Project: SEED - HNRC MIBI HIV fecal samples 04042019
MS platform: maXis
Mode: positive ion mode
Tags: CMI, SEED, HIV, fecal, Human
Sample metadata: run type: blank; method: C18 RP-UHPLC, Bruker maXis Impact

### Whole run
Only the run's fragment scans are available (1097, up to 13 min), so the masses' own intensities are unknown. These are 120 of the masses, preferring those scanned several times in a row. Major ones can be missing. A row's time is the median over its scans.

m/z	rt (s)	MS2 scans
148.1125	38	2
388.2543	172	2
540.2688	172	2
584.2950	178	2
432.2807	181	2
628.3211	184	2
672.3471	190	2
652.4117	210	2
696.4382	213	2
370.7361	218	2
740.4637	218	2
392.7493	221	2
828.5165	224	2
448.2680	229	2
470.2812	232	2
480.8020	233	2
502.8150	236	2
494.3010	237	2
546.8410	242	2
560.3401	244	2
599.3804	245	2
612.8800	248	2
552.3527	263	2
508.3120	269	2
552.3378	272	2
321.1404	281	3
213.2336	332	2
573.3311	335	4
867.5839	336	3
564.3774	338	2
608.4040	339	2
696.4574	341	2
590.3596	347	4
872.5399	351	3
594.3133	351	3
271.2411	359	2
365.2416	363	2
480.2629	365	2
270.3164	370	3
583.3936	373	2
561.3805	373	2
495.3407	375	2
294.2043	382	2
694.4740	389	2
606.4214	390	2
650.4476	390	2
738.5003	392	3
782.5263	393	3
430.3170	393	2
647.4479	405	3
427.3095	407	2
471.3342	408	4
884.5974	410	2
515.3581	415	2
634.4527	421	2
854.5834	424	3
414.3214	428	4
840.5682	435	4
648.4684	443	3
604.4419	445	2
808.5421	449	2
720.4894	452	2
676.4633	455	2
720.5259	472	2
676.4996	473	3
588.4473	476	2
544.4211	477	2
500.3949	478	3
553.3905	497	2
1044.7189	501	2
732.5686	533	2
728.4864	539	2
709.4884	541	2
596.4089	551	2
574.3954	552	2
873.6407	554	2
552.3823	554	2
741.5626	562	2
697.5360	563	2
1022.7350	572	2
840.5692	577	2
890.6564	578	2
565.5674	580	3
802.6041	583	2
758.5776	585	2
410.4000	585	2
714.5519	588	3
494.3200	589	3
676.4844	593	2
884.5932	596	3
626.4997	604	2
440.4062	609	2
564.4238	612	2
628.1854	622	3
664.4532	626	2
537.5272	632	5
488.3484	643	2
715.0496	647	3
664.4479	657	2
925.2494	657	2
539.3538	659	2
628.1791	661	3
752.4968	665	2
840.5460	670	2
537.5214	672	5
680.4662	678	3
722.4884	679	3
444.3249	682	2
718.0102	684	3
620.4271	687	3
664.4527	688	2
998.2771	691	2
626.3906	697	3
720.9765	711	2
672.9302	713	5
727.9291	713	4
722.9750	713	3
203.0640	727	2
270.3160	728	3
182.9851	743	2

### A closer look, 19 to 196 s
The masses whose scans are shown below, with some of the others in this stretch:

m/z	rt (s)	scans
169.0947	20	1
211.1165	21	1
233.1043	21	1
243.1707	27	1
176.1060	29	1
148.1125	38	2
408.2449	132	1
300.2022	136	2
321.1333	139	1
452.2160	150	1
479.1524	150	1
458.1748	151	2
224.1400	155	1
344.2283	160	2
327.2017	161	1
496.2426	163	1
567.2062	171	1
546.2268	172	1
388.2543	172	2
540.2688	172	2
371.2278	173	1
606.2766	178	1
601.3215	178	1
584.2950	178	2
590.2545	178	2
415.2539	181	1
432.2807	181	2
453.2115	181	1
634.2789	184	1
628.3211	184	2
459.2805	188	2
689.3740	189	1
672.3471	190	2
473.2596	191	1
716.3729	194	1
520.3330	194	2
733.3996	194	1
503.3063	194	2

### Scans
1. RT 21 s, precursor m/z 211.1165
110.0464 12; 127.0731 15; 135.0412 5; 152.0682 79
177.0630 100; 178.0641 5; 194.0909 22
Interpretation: Neutral losses: NH3 to 194.0909. Formula candidates: C7H16N4NaO2+ 0.34. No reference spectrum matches.

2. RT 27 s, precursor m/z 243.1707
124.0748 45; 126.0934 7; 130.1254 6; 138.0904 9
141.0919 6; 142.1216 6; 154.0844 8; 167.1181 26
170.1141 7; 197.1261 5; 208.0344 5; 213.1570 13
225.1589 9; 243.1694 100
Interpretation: Tentative composition C12H23N2O3+. This ion alone may not settle the call.

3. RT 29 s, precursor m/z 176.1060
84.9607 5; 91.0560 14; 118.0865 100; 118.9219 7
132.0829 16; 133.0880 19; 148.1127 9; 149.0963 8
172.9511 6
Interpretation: Tentative composition C11H14NO+. Possibly formed in the source. Much of the strong signal is not assigned to this ion.

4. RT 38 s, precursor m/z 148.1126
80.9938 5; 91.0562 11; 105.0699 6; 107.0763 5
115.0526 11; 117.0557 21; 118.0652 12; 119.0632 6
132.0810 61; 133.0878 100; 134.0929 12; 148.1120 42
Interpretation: Composition C10H14N+; not identified further. Possibly formed in the source.

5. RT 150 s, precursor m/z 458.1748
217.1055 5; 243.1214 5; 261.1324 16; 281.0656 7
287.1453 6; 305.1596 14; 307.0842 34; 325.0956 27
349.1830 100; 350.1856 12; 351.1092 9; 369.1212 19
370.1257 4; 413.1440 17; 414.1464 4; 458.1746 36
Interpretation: Tentatively O=S(=O)(O)CCOCCOCCOCCOCCOCCOCCOCCO (C16H34O11S, [M+Na]+). What was isolated is the M+1 isotope of that ion. Estimated probability 0.53.

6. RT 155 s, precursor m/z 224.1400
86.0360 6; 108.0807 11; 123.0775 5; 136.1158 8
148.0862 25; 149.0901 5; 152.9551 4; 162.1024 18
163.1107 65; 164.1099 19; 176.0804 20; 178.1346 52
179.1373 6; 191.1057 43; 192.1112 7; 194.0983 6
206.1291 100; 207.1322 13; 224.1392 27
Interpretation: Tentative composition C11H18N3O2+. Estimated probability 0.90.
Annotated peaks: 224.1392 precursor; 206.1291 C11H16N3O+ loss of H2O; 191.1057 C10H13N3O+•; 178.1346 C10H16N3+ loss of CH2O2; 163.1107 C9H13N3+•; 162.1024 C9H12N3+ loss of C2H6O2; 108.0807 C7H10N+

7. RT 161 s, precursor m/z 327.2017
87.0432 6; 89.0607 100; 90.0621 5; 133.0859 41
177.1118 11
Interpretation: Best structure, with high confidence: heptaethylene glycol, OCCOCCOCCOCCOCCOCCOCCO (C14H30O8, [M+H]+). Estimated probability 0.97.
Annotated peaks: 89.0607 C4H9O2+ (piece *CCOCCO)
Candidates for C14H30O8 [M+H]+, with the chance of each: heptaethylene glycol, OCCOCCOCCOCCOCCOCCOCCO (97%); not listed (3%)

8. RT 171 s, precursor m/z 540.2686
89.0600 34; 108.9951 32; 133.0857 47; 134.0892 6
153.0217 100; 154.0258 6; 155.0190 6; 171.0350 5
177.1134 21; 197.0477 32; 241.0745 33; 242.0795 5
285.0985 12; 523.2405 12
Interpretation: Neutral losses: NH3 to 523.2405. Fragments with one fitting formula: 89.0600 C4H9O2+. No confident formula. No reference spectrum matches.

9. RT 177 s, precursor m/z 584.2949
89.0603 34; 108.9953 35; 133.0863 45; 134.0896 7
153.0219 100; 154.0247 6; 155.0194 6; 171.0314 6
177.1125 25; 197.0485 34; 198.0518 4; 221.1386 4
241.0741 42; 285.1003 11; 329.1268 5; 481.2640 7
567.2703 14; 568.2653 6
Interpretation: Neutral losses: NH3 to 567.2703. Fragments with one fitting formula: 89.0603 C4H9O2+. No confident formula. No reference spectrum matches.

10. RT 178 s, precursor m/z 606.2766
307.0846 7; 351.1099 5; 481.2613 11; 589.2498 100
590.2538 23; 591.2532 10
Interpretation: Neutral losses: NH3 to 589.2498. No confident formula. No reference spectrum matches.

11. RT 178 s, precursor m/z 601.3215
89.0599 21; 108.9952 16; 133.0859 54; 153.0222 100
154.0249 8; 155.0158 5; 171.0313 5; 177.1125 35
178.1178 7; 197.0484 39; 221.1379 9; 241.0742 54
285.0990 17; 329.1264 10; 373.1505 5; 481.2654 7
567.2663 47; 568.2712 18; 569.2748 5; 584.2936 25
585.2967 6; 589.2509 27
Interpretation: Neutral losses: NH3 to 584.2936. Fragments with one fitting formula: 89.0599 C4H9O2+. No confident formula. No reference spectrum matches.

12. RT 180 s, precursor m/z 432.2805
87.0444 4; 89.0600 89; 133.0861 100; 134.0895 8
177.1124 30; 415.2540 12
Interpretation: Likely Nonaethylene glycol, OCCOCCOCCOCCOCCOCCOCCOCCOCCO (C18H38O10, [M+NH4]+). Estimated probability 0.88.
Annotated peaks: 415.2540 C18H39O10+ loss of NH3; 89.0600 C4H9O2+ (piece *CCOCCO); 87.0444 C4H7O2+
Candidates for C18H38O10 [M+NH4]+, with the chance of each: Nonaethylene glycol, OCCOCCOCCOCCOCCOCCOCCOCCOCCO (88%); not listed (12%)

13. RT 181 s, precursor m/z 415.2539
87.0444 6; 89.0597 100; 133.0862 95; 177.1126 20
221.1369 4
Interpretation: Appears at about the same time as scan 12, and the two masses fit one molecule, C18H38O10, as [M+NH4]+ there and [M+H]+ here. Neutral formula C18H38O10 ([M+H]+); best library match Nonaethylene glycol, SMILES OCCOCCOCCOCCOCCOCCOCCOCCOCCO. A positional isomer or stereoisomer could give the same spectrum.
Annotated peaks: 89.0597 C4H9O2+ (piece *CCOCCO); 87.0444 C4H7O2+

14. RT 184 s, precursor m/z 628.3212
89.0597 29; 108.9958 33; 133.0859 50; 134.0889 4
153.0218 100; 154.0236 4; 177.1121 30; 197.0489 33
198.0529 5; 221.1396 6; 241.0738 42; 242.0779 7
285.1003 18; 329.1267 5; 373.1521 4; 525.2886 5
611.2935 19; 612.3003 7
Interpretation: Neutral losses: NH3 to 611.2935. Fragments with one fitting formula: 89.0597 C4H9O2+. No confident formula. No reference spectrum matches.

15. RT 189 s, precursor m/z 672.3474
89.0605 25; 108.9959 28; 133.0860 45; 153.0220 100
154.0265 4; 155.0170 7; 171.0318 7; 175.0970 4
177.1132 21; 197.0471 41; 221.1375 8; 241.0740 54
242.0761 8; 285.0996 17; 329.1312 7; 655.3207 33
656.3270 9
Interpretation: Tentative composition C26H58NO16S+. Estimated probability 0.89.
Annotated peaks: 655.3207 C26H55O16S+ loss of NH3; 285.0996 C10H21O7S+; 241.0740 C8H17O6S+; 155.0170 C7H7O2S+; 153.0220 C4H9O4S+; 108.9959 C2H5O3S+; 89.0605 C4H9O2+

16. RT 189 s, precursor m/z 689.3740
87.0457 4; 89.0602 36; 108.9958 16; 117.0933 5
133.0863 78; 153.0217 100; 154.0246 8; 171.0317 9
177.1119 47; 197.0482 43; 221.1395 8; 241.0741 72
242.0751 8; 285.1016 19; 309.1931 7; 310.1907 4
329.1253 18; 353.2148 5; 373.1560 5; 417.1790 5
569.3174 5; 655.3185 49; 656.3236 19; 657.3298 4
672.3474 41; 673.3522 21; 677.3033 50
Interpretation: Tentative composition C26H61N2O16S+. This ion alone may not settle the call. Estimated probability 0.86.
Annotated peaks: 353.2148 C20H33O3S+; 329.1253 C15H21O8+; 309.1931 C14H29O7+; 241.0741 C8H17O6S+; 197.0482 C6H13O5S+; 153.0217 C4H9O4S+; 108.9958 C2H5O3S+; 89.0602 C4H9O2+

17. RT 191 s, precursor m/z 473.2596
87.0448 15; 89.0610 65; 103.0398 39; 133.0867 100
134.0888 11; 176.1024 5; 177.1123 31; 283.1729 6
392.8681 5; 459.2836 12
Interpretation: C20H41O12+; most likely C20H40O12 as [M+H]+. No structure assigned. Estimated probability 0.87.
Annotated peaks: 103.0398 C4H7O3+; 87.0448 C4H7O2+

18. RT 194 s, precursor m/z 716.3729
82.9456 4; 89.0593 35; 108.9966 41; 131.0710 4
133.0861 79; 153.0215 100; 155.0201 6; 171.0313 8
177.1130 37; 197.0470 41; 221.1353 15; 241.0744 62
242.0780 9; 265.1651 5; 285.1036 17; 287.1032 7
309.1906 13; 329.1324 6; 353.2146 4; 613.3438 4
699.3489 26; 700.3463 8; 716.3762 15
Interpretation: Neutral losses: NH3 to 699.3489. Fragments with one fitting formula: 89.0593 C4H9O2+. No confident formula. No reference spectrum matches.

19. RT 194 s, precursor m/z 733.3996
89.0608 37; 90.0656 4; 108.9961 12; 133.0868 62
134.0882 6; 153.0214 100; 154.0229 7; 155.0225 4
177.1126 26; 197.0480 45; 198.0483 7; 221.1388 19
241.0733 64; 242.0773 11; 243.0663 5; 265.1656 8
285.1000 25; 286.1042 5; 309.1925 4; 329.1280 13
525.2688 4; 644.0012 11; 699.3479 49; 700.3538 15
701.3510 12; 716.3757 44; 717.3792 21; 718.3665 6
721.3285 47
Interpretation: Neutral losses: NH3 to 716.3757. No confident formula. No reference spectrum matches.

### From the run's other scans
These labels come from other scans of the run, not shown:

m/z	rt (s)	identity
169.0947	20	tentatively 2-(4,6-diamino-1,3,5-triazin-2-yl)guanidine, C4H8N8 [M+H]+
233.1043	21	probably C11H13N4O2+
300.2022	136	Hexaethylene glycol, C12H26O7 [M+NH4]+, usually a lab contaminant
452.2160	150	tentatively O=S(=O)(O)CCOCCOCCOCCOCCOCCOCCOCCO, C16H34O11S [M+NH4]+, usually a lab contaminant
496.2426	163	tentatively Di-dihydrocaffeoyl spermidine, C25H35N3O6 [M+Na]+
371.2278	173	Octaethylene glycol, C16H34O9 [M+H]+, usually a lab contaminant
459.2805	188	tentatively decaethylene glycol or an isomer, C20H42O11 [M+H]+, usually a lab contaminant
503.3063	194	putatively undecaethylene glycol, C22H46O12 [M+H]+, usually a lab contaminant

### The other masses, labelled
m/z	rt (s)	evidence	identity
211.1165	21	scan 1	unknown
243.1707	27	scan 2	tentatively C12H23N2O3+
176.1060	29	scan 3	tentatively C11H14NO+ (the spectrum may be mixed)
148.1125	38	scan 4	probably C10H14N+
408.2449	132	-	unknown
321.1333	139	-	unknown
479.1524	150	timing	probably [M+2Na-H]+ of the molecule that gives 452.2160 (tentatively O=S(=O)(O)CCOCCOCCOCCOCCOCCOCCOCCO), usually a lab contaminant
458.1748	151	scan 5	perhaps an isotope peak of C16H34NaO11S+
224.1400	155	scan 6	tentatively C11H18N3O2+
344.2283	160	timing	probably [M+NH4]+ of the molecule that gives 327.2017 (heptaethylene glycol), usually a lab contaminant
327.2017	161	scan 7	heptaethylene glycol, C14H30O8 [M+H]+, usually a lab contaminant
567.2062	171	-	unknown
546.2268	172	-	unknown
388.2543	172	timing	probably [M+NH4]+ of the molecule that gives 371.2278 (Octaethylene glycol), usually a lab contaminant
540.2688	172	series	likely an ethoxylated polymer, in a series with steps of C2H4O
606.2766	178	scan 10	unknown
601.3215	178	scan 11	unknown
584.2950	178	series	likely an ethoxylated polymer, in a series with steps of C2H4O
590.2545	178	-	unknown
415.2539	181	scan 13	putatively Nonaethylene glycol, C18H38O10 [M+H]+, usually a lab contaminant
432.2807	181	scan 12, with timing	probably [M+NH4]+ of the molecule that gives 415.2539 (putatively Nonaethylene glycol), usually a lab contaminant
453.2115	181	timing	probably [M+K]+ of the molecule that gives 415.2539 (putatively Nonaethylene glycol), usually a lab contaminant
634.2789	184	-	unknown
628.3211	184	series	likely an ethoxylated polymer, in a series with steps of C2H4O
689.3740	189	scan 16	tentatively C26H61N2O16S+
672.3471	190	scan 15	tentatively C26H58NO16S+, in a PEG-type series, so probably a contaminant
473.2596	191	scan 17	probably C20H40O12 [M+H]+
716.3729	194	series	likely an ethoxylated polymer, in a series with steps of C2H4O
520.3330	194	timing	probably [M+NH4]+ of the molecule that gives 503.3063 (putatively undecaethylene glycol), usually a lab contaminant
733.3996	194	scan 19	unknown

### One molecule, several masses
- At 150 s, 2 masses probably come from one molecule, tentatively O=S(=O)(O)CCOCCOCCOCCOCCOCCOCCOCCO (C16H34O11S), usually a lab contaminant: 452.2160 [M+NH4]+ and 479.1524 [M+2Na-H]+.
- At 161 s, 2 masses probably come from one molecule, heptaethylene glycol (C14H30O8), usually a lab contaminant: 327.2017 [M+H]+ and 344.2283 [M+NH4]+.
- At 173 s, 2 masses probably come from one molecule, Octaethylene glycol (C16H34O9), usually a lab contaminant: 371.2278 [M+H]+ and 388.2543 [M+NH4]+.
- At 181 s, 3 masses probably come from one molecule, putatively Nonaethylene glycol (C18H38O10), usually a lab contaminant: 415.2539 [M+H]+, 432.2807 [M+NH4]+ and 453.2115 [M+K]+.
- At 194 s, 2 masses probably come from one molecule, putatively undecaethylene glycol (C22H46O12), usually a lab contaminant: 503.3063 [M+H]+ and 520.3330 [M+NH4]+.